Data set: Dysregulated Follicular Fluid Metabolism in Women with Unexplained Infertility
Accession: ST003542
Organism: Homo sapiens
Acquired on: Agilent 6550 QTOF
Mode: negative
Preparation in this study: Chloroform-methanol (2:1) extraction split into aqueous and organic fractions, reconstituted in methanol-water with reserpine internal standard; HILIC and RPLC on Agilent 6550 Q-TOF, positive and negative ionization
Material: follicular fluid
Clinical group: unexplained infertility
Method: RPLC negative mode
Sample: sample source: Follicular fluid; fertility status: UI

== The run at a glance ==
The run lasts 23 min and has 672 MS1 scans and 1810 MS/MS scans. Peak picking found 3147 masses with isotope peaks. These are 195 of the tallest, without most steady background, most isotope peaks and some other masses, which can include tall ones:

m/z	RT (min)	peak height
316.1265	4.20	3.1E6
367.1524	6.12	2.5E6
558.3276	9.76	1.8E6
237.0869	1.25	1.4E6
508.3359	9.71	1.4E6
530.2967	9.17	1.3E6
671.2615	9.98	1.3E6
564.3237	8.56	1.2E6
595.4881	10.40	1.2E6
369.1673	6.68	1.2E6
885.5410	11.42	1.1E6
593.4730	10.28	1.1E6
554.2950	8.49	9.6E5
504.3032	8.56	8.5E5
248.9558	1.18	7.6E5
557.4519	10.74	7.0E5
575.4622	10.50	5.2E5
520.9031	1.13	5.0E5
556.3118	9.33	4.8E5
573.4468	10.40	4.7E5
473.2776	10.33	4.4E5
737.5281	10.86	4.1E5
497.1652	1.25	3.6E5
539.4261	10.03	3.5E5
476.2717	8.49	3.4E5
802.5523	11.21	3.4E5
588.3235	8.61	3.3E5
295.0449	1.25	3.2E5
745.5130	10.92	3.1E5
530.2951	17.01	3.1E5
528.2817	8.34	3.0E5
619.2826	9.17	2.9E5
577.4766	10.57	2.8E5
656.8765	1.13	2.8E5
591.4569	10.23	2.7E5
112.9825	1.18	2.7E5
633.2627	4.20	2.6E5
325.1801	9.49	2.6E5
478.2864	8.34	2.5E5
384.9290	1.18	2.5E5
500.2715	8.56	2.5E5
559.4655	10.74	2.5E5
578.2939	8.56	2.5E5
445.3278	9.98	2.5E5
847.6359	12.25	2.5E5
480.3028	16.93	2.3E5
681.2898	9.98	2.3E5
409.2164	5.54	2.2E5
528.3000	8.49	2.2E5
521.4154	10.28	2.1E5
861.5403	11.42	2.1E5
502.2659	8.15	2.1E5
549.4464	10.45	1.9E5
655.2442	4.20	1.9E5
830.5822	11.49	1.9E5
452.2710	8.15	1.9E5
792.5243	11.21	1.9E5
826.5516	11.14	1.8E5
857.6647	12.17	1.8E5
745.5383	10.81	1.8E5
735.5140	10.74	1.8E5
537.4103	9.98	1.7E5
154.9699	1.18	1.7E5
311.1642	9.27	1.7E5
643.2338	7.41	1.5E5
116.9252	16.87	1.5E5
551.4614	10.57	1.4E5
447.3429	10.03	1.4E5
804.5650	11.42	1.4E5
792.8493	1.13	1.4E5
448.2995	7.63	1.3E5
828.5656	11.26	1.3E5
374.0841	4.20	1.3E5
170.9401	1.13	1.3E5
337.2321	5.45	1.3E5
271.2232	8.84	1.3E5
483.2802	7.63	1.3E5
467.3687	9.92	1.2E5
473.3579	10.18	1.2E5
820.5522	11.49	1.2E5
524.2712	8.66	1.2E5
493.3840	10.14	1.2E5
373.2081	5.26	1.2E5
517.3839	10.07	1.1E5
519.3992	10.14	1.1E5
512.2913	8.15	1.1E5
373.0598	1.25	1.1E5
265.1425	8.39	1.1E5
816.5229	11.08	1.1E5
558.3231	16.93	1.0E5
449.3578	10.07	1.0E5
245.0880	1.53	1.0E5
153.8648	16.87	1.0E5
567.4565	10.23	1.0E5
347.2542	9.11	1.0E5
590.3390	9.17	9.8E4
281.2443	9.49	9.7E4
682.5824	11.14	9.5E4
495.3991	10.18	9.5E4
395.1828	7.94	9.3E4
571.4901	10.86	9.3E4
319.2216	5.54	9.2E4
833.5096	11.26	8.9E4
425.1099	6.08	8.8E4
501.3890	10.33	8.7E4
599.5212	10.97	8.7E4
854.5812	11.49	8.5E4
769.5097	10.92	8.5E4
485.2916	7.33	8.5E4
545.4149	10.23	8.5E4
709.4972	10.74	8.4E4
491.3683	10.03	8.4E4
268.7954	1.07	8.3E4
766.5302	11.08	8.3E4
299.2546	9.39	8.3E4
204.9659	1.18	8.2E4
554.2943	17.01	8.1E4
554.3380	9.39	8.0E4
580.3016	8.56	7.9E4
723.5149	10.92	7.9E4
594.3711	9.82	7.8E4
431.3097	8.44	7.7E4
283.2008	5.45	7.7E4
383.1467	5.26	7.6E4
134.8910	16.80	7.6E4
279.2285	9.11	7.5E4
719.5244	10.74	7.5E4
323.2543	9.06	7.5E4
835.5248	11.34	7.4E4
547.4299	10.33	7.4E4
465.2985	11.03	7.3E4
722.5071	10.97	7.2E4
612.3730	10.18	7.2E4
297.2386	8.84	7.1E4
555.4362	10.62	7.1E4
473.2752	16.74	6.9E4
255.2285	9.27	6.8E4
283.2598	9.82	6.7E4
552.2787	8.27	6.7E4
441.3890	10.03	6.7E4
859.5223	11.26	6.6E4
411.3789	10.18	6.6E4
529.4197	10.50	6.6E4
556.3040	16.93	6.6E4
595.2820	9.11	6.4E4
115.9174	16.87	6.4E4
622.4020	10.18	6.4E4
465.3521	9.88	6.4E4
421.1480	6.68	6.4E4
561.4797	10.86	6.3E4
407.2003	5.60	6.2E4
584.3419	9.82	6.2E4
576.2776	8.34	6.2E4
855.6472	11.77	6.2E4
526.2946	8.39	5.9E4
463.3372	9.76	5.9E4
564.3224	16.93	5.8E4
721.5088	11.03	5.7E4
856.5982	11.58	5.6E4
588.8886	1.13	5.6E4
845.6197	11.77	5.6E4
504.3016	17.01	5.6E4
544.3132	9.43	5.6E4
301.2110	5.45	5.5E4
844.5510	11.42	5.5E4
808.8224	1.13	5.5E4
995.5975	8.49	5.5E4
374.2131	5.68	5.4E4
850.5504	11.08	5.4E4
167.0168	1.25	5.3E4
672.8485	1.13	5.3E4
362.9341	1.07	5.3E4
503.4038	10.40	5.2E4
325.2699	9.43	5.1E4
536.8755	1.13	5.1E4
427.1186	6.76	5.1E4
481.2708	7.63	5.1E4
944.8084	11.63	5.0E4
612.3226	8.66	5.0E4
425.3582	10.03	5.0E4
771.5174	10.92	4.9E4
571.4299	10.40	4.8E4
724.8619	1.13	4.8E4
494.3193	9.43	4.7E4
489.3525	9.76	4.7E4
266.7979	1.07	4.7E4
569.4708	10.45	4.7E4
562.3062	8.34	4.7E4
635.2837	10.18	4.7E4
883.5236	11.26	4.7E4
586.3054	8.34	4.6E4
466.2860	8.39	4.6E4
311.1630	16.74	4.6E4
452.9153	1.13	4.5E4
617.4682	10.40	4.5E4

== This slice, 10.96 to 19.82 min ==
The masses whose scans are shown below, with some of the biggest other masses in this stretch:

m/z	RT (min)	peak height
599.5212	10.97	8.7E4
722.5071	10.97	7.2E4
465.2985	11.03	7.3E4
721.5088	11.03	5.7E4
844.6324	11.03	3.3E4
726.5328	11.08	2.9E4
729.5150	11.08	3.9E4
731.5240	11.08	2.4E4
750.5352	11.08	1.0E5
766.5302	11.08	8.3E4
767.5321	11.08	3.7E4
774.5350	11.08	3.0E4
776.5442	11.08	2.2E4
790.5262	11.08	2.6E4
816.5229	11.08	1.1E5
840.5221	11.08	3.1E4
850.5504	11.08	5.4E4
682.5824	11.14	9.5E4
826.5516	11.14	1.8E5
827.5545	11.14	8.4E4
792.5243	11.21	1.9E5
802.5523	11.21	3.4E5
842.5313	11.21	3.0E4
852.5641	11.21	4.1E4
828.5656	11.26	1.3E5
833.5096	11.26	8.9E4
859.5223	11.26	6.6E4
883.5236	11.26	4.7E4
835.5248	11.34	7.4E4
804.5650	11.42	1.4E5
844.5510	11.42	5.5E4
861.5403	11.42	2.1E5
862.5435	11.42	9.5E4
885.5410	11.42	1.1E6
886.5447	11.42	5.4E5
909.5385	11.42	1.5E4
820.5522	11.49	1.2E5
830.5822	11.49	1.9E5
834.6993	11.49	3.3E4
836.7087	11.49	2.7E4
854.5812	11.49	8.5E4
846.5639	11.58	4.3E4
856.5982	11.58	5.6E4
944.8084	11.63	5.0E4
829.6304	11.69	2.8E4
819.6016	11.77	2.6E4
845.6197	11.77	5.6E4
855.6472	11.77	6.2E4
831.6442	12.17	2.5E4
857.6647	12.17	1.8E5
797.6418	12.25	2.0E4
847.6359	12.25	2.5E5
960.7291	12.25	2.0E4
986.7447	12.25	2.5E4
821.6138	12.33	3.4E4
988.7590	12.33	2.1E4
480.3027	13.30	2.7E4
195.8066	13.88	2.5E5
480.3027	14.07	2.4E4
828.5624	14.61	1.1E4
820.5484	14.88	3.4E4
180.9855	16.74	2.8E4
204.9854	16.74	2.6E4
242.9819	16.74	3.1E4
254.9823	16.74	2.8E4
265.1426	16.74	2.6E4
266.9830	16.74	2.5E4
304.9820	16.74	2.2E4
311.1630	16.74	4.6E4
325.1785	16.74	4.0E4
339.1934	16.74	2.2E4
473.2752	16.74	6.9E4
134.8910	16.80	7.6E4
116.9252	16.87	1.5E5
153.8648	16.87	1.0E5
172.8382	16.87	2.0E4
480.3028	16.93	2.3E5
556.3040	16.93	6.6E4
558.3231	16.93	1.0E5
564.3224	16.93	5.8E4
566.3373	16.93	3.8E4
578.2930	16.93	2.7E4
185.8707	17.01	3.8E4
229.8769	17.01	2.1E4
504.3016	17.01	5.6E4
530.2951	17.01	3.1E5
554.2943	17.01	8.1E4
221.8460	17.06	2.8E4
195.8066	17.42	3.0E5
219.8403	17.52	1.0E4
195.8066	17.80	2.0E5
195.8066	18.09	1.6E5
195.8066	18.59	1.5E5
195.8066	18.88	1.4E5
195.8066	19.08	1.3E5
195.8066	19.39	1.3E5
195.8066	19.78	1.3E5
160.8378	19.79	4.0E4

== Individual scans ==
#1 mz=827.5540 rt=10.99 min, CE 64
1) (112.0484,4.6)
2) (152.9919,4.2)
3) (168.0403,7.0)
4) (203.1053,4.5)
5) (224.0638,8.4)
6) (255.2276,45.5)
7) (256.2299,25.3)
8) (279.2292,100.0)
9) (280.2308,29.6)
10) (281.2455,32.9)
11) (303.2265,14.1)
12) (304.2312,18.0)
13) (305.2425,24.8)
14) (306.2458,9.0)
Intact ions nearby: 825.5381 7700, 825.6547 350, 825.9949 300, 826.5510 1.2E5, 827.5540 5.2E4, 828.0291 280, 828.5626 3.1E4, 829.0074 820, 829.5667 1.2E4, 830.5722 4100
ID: Probably PC 36:4, C44H80NO8P, as [M+HCOO]-. The selected precursor is its M+1 isotope peak. (p = 0.89)

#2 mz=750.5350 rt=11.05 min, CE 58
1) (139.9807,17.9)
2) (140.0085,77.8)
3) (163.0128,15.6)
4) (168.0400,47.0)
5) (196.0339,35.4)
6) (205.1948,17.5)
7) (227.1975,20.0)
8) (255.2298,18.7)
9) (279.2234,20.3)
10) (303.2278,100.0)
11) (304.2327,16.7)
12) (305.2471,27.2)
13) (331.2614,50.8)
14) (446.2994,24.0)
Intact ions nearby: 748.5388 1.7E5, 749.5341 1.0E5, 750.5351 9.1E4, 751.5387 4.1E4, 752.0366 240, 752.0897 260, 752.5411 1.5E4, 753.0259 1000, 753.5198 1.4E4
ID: Ion formula probably C43H77NO7P-. A better scan would help confirm this.

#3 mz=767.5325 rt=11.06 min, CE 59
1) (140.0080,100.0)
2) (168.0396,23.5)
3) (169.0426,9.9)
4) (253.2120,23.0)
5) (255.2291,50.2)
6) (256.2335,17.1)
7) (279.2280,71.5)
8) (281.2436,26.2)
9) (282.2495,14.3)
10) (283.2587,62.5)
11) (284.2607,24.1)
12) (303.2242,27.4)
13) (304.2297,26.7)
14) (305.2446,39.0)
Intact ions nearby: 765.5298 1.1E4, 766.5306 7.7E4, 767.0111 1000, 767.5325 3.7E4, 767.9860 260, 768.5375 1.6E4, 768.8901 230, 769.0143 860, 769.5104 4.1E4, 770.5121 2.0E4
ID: Ion formula probably C43H77NO8P-. The selected precursor is its M+1 isotope peak.

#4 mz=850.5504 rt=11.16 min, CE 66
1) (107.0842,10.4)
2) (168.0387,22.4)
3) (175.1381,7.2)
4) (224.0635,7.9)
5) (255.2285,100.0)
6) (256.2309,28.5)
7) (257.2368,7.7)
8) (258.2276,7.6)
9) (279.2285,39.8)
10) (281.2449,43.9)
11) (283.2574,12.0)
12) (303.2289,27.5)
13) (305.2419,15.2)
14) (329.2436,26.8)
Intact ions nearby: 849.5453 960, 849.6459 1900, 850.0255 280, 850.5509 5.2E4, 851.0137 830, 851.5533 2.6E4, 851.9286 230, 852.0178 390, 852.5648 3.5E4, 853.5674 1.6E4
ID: Ion formula probably C47H81NO10P-. Some main peaks are unassigned, so the spectrum may be mixed.

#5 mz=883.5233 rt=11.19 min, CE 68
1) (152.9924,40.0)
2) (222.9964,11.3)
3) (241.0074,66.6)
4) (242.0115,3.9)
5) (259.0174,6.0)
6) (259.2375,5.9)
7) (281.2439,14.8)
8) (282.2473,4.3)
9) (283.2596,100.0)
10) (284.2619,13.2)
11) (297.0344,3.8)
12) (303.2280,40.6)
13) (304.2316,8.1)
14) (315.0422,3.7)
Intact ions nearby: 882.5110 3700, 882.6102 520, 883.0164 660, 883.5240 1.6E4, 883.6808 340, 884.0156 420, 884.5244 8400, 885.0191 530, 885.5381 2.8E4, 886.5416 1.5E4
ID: Composition C45H81NaO13P-; not identified further. This ion alone may not settle the call. (p = 0.92).
Fragment ions: 303.2280: C18H32NaO2-; 281.2439: C16H34NaO2-; 241.0074: C4H11NaO8P-; 222.9964: C4H9NaO7P-; 152.9924: CH7NaO5P-

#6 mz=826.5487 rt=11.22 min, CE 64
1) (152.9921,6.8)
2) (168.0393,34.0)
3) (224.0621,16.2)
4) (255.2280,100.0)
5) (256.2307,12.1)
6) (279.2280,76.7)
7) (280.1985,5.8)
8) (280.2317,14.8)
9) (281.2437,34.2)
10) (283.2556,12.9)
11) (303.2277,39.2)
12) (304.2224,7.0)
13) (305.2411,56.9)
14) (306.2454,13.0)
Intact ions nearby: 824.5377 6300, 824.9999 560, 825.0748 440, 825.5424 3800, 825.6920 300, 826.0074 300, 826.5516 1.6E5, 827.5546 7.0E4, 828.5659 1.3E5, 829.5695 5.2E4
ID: Composition C45H81NO10P-; not identified further. Some main peaks are unassigned, so the spectrum may be mixed.

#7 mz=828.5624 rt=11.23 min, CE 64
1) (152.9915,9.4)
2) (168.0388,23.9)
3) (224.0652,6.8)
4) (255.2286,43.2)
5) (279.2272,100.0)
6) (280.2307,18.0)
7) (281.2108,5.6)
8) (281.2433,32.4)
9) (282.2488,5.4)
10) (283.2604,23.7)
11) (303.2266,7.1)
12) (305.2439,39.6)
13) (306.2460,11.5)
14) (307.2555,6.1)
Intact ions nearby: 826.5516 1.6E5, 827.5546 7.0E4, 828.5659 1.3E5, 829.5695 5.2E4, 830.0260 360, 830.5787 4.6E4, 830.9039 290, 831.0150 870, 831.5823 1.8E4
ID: Composition C45H81NO10P-; not identified further. The selected precursor is its M+2 isotope peak.

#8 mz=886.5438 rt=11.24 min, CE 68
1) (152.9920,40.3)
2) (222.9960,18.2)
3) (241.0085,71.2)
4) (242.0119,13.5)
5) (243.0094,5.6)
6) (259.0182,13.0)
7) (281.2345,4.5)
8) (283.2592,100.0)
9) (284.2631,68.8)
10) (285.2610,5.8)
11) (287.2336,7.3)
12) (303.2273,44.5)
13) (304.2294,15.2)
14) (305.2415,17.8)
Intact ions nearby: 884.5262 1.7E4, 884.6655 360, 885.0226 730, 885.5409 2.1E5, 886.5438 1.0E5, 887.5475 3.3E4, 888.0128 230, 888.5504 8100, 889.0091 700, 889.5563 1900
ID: Composition C47H82O13P-; not identified further. The selected precursor is its M+1 isotope peak.

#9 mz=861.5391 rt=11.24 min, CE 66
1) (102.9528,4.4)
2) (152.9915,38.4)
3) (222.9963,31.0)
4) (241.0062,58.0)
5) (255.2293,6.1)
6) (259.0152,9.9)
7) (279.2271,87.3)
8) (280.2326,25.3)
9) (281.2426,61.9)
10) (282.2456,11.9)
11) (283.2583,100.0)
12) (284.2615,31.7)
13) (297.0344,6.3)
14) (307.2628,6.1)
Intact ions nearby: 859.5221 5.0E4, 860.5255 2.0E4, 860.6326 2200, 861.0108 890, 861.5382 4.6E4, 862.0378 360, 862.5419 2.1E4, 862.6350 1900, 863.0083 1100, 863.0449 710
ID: Composition C45H82O13P-; not identified further. A better scan would help confirm this.

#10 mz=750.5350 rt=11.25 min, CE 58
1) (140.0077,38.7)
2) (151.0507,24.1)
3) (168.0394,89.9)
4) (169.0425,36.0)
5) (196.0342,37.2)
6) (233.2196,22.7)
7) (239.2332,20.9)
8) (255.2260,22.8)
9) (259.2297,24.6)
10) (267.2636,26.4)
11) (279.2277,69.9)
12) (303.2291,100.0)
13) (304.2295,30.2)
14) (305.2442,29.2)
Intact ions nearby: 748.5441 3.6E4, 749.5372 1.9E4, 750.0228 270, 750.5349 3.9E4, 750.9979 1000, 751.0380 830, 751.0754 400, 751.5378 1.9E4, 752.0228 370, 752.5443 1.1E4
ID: Ion formula probably C43H77NO7P-. A better scan would help confirm this.

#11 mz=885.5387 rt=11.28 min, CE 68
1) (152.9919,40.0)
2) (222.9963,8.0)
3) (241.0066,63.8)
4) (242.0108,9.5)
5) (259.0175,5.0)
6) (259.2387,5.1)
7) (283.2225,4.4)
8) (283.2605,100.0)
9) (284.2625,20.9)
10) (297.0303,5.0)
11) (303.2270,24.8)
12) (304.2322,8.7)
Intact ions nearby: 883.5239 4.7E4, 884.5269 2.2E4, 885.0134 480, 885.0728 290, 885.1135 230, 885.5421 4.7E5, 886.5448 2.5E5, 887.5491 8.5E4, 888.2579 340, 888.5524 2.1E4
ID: Lipid PI 38:4 (C47H83O13P, [M-H]-); chains and positions are not fixed.

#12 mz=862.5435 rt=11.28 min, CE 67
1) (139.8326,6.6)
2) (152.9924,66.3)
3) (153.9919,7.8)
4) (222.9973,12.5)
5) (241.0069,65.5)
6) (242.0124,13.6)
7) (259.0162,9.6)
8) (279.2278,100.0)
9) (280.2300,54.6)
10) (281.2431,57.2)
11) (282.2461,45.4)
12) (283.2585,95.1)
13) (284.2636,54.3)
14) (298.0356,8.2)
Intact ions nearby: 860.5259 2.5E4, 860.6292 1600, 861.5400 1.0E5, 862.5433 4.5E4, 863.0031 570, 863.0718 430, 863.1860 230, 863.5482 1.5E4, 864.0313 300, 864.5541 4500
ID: Ion formula probably C45H82O13P-. The selected precursor is its M+1 isotope peak.

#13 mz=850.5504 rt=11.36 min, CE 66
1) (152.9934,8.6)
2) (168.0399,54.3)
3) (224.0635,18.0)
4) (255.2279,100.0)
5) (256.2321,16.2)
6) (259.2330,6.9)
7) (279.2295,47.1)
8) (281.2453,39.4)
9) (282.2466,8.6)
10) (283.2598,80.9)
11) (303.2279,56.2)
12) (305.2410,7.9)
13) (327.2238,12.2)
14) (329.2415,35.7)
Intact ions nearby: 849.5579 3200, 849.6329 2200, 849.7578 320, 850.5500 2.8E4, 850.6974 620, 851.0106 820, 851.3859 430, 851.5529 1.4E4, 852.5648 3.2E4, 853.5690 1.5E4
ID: Ion formula probably C47H81NO10P-. Some main peaks are unassigned, so the spectrum may be mixed.

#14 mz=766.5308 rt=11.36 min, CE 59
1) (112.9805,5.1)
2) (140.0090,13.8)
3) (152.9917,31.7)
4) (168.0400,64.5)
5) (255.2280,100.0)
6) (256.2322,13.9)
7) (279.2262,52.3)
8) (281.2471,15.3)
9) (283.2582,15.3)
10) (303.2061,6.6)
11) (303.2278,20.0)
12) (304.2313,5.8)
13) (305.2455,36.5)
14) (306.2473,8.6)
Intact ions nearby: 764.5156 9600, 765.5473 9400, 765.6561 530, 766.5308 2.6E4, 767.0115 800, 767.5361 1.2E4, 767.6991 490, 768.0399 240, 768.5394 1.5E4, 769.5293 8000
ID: Composition C43H77NO8P-; not identified further.

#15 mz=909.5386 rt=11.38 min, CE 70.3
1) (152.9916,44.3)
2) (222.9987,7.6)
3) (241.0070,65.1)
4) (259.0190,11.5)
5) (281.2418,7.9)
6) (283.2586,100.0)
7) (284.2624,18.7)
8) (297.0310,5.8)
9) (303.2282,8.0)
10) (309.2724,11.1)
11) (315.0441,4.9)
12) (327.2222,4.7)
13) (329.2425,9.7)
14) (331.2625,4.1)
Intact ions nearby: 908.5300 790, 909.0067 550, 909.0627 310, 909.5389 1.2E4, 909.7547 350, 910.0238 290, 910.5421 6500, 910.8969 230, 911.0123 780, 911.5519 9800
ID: Composition C49H82O13P-; not identified further.

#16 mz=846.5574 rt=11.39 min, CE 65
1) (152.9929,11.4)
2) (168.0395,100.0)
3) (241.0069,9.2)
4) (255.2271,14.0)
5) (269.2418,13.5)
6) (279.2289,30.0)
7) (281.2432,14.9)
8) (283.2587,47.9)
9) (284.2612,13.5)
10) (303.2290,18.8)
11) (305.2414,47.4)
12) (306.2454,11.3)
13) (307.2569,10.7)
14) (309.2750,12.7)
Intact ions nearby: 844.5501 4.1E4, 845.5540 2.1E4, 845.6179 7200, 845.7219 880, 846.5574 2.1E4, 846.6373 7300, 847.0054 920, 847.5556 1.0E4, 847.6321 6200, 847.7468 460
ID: Ion formula probably C48H81NO9P-.

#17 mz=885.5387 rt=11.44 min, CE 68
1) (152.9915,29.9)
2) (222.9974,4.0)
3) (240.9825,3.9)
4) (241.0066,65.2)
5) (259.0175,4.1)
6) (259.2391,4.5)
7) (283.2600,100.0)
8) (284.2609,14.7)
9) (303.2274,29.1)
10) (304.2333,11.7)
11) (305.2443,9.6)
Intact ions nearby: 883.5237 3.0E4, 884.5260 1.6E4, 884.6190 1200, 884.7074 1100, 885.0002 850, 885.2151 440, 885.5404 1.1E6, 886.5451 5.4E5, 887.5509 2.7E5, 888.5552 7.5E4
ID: Composition C47H82O13P-; not identified further. Some main peaks are unassigned, so the spectrum may be mixed.

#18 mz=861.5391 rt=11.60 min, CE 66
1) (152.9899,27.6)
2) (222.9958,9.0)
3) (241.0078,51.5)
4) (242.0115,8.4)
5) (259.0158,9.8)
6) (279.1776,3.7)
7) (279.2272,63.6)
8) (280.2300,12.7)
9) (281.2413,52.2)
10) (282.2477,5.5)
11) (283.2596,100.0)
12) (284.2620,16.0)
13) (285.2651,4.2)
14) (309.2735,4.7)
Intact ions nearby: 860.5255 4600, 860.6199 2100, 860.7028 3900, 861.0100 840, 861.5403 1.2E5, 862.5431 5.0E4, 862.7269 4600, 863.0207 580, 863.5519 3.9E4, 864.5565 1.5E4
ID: Composition C45H82O13P-; not identified further. A better scan would help confirm this.

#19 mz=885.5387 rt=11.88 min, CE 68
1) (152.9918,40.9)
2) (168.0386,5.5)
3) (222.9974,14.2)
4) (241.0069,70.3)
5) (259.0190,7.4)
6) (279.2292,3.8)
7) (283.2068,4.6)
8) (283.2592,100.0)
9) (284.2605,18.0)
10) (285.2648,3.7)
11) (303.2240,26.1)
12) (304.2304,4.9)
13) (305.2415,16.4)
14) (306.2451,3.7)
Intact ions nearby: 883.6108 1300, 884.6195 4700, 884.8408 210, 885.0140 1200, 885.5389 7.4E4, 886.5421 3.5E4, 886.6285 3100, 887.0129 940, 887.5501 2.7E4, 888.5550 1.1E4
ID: Composition C47H82O13P-; not identified further. Some main peaks are unassigned, so the spectrum may be mixed.

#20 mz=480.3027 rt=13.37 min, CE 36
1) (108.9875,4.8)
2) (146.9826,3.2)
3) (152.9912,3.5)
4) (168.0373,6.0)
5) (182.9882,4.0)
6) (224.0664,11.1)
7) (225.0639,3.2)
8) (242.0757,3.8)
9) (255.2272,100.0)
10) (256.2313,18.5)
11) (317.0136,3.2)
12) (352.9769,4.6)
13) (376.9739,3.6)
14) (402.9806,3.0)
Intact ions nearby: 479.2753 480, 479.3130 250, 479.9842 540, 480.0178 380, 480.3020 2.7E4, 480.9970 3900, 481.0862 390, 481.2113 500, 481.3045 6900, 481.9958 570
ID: Ion formula probably C23H47NO7P-.

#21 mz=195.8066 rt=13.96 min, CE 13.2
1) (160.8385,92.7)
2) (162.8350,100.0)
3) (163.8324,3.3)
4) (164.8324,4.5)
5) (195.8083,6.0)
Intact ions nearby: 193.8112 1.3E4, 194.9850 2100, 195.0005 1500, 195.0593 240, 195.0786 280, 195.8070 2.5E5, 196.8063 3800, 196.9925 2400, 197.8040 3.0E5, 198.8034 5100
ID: Likely inorganic or metal-containing ion. (p = 0.80)

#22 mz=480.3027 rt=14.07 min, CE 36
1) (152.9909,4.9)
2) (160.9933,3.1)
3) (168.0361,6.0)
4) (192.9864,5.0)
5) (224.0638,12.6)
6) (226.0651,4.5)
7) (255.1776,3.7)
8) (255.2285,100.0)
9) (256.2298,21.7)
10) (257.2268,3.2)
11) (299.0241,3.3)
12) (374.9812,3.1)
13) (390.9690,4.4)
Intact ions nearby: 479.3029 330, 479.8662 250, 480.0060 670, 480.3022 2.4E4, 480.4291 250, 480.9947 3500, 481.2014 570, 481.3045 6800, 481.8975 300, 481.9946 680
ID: Ion formula probably C23H47NO7P-. Some main peaks are unassigned, so the spectrum may be mixed.

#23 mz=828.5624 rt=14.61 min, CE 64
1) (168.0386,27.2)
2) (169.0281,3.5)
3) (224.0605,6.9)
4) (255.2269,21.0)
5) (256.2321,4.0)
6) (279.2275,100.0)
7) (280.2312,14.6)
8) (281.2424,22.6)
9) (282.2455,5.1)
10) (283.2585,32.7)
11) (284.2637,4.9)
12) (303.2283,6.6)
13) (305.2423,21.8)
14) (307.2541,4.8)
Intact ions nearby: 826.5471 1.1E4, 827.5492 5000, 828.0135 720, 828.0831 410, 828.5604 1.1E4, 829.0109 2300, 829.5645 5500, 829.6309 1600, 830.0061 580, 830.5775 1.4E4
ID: Composition C45H81NO10P-; not identified further. The selected precursor is its M+2 isotope peak.

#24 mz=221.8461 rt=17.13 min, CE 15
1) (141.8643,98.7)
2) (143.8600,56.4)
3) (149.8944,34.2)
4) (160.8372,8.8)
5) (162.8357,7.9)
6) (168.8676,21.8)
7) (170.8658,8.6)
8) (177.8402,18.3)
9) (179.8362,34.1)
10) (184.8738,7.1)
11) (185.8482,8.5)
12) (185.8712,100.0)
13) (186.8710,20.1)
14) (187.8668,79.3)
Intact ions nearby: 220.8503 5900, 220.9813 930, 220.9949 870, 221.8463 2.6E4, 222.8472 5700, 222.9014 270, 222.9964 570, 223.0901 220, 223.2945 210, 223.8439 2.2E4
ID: Likely inorganic or metal-containing ion. (p = 0.80)

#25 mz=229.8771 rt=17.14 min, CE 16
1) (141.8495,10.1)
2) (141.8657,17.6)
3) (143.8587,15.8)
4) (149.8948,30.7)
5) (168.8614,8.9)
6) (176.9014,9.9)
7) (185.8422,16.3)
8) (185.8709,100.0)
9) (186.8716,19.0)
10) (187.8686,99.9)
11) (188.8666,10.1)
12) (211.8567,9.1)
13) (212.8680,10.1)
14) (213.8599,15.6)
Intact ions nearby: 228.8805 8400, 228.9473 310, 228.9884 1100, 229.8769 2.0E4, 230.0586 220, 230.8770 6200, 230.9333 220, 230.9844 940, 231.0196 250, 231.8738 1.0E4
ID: Likely inorganic or metal-containing ion. (p = 0.80)

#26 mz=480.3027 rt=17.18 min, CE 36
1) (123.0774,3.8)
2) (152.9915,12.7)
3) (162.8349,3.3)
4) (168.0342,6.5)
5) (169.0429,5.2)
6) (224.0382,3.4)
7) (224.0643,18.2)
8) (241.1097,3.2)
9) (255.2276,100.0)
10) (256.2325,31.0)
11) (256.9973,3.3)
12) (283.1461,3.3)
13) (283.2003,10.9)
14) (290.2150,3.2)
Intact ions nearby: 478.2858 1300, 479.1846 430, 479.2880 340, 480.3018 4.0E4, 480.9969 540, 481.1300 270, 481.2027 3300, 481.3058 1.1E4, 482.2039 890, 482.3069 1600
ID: Ion formula probably C23H47NO7P-. Some main peaks are unassigned, so the spectrum may be mixed.

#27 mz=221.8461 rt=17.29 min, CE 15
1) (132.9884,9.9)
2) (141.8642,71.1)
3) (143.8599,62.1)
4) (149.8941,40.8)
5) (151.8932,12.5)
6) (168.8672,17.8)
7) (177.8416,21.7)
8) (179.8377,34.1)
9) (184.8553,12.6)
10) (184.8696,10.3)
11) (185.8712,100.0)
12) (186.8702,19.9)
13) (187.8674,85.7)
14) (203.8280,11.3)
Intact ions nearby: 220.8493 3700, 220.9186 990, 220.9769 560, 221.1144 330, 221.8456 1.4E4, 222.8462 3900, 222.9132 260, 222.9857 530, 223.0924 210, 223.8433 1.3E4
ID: Likely inorganic or metal-containing ion. (p = 0.80)

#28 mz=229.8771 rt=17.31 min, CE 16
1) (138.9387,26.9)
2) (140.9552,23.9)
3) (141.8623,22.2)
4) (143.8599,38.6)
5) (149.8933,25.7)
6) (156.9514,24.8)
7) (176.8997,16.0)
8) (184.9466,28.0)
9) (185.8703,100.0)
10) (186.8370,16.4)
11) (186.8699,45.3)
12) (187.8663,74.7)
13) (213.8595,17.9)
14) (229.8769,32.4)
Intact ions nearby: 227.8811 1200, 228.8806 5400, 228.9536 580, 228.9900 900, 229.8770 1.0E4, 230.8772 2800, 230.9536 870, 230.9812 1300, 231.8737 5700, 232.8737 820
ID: Likely inorganic or metal-containing ion. A better scan would help confirm this. (p = 0.78)

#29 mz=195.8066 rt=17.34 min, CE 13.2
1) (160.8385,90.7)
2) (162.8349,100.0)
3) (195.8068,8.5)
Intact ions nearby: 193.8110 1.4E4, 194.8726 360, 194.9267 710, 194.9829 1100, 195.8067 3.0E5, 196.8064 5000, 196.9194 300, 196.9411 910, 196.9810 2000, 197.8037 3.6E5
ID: Likely inorganic or metal-containing ion. (p = 0.80)

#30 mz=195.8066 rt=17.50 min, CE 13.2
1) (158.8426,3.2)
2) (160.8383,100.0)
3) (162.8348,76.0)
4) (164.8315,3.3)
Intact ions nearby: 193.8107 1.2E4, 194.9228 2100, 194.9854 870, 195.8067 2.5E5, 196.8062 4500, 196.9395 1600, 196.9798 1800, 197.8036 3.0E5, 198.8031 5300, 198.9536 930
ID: Likely inorganic or metal-containing ion. (p = 0.80)

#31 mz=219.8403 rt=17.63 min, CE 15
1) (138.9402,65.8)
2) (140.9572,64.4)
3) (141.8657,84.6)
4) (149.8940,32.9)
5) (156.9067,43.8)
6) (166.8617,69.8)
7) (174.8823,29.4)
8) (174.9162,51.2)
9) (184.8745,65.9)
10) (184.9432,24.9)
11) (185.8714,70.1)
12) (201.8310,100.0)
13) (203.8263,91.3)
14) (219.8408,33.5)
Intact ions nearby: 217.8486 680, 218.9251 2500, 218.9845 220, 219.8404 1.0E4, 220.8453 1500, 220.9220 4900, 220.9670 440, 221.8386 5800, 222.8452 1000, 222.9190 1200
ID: Likely inorganic or metal-containing ion. A better scan would help confirm this. (p = 0.78)

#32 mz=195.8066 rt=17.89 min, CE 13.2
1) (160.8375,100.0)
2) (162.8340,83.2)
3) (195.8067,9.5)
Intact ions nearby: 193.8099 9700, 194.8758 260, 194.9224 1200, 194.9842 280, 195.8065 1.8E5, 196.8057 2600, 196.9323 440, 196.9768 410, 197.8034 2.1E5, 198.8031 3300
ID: Likely inorganic or metal-containing ion. (p = 0.80)

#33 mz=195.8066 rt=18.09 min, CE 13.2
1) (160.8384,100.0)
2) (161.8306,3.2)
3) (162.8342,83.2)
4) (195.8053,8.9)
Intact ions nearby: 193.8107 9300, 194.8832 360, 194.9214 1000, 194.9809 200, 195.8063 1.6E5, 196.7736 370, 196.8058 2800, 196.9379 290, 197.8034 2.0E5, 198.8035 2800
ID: Likely inorganic or metal-containing ion. (p = 0.80)

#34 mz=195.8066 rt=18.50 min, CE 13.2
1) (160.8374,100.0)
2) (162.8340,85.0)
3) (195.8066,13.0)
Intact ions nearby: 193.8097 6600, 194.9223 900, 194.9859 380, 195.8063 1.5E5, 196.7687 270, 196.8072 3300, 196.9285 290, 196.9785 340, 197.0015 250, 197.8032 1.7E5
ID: Likely inorganic or metal-containing ion. (p = 0.80)

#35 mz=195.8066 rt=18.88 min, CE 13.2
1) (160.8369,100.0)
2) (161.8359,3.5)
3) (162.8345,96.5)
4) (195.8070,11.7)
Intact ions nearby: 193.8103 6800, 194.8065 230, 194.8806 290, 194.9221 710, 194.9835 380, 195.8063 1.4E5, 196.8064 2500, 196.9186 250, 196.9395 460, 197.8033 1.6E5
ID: Likely inorganic or metal-containing ion. (p = 0.80)

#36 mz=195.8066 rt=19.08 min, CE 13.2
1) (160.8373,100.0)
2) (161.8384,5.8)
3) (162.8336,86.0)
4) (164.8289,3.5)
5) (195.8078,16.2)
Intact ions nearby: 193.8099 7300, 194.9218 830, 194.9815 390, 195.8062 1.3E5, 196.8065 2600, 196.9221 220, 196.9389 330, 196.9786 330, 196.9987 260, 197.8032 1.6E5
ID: Likely inorganic or metal-containing ion. (p = 0.80)

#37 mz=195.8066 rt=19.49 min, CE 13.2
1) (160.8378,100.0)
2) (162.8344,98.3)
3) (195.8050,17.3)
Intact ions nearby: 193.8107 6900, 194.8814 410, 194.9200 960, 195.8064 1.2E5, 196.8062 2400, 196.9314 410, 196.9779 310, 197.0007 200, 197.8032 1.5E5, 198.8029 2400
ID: Likely inorganic or metal-containing ion. (p = 0.80)

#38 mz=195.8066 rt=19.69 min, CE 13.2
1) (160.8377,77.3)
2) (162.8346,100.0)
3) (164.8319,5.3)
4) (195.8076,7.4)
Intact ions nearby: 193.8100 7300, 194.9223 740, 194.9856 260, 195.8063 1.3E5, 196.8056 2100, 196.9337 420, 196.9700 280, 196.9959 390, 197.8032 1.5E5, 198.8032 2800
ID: Likely inorganic or metal-containing ion. (p = 0.80)

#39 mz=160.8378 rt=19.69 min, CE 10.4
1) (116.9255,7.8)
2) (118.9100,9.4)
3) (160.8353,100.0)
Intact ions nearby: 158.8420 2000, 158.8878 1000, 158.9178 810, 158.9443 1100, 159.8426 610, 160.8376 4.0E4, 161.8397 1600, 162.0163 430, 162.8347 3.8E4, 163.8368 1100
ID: Likely inorganic or metal-containing ion. (p = 0.80)

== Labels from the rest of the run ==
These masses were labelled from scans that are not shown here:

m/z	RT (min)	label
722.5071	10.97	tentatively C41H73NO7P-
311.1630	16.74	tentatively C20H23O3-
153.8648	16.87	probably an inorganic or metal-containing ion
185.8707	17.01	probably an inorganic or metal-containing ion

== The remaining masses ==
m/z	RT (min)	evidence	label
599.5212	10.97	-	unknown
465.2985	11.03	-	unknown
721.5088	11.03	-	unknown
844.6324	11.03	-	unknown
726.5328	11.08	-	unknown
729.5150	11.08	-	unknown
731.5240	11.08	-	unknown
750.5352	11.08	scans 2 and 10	tentatively C43H77NO7P-
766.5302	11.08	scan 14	probably C43H77NO8P-
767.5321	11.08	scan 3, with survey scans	probably an isotope peak of 766.5302
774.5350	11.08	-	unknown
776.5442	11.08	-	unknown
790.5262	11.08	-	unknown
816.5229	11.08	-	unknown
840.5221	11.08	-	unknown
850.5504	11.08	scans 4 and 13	tentatively C47H81NO10P- (the spectrum may be mixed)
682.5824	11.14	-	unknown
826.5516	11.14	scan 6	probably C45H81NO10P- (the spectrum may be mixed)
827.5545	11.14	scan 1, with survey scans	probably an isotope peak of 826.5516
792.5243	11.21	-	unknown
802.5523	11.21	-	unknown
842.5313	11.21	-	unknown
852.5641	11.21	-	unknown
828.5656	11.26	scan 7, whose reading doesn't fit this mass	unknown
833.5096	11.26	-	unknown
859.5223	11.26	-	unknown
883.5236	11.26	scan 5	probably C45H81NaO13P-
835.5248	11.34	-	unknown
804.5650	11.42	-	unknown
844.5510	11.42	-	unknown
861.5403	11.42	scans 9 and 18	probably C45H82O13P-
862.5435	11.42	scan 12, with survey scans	probably an isotope peak of 861.5403
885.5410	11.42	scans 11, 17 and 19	likely PI 38:4, C47H83O13P [M-H]-
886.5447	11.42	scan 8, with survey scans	probably an isotope peak of 885.5410
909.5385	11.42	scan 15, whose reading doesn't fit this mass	unknown
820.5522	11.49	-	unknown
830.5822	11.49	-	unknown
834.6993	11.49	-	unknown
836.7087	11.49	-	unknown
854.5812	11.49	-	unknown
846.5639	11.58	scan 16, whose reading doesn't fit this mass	unknown
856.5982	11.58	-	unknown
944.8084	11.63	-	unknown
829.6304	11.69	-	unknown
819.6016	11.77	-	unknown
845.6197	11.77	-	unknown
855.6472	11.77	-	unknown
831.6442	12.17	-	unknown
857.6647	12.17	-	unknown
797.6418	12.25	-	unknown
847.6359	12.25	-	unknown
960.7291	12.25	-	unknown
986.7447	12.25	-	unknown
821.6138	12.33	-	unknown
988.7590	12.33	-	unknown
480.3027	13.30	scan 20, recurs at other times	tentatively C23H47NO7P- (perhaps background, or a peak's tail)
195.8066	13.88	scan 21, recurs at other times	probably an inorganic or metal-containing ion (perhaps background, or a peak's tail)
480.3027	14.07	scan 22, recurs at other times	tentatively C23H47NO7P- (the spectrum may be mixed) (perhaps background, or a peak's tail)
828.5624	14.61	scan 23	perhaps an isotope peak of C45H81NO10P-
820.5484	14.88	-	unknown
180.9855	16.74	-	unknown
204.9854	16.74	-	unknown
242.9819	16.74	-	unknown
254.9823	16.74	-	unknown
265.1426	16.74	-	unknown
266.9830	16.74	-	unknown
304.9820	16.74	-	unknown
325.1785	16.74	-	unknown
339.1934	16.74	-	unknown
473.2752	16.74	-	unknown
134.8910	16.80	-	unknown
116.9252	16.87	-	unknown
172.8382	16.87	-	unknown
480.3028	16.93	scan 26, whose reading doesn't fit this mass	unknown
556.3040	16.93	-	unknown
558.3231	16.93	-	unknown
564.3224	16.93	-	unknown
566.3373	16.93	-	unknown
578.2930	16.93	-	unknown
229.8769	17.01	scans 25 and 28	probably an inorganic or metal-containing ion
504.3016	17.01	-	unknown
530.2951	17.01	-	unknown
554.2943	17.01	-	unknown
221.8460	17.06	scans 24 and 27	probably an inorganic or metal-containing ion
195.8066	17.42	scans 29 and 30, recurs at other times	probably an inorganic or metal-containing ion (perhaps background, or a peak's tail)
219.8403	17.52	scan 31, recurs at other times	probably an inorganic or metal-containing ion (perhaps background, or a peak's tail)
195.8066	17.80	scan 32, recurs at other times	probably an inorganic or metal-containing ion (perhaps background, or a peak's tail)
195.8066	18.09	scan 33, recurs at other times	probably an inorganic or metal-containing ion (perhaps background, or a peak's tail)
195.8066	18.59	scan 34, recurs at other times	probably an inorganic or metal-containing ion (perhaps background, or a peak's tail)
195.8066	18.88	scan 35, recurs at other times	probably an inorganic or metal-containing ion (perhaps background, or a peak's tail)
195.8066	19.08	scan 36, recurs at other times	probably an inorganic or metal-containing ion (perhaps background, or a peak's tail)
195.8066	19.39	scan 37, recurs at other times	probably an inorganic or metal-containing ion (perhaps background, or a peak's tail)
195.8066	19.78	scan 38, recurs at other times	probably an inorganic or metal-containing ion (perhaps background, or a peak's tail)
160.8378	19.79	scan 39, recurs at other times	probably an inorganic or metal-containing ion (perhaps background, or a peak's tail)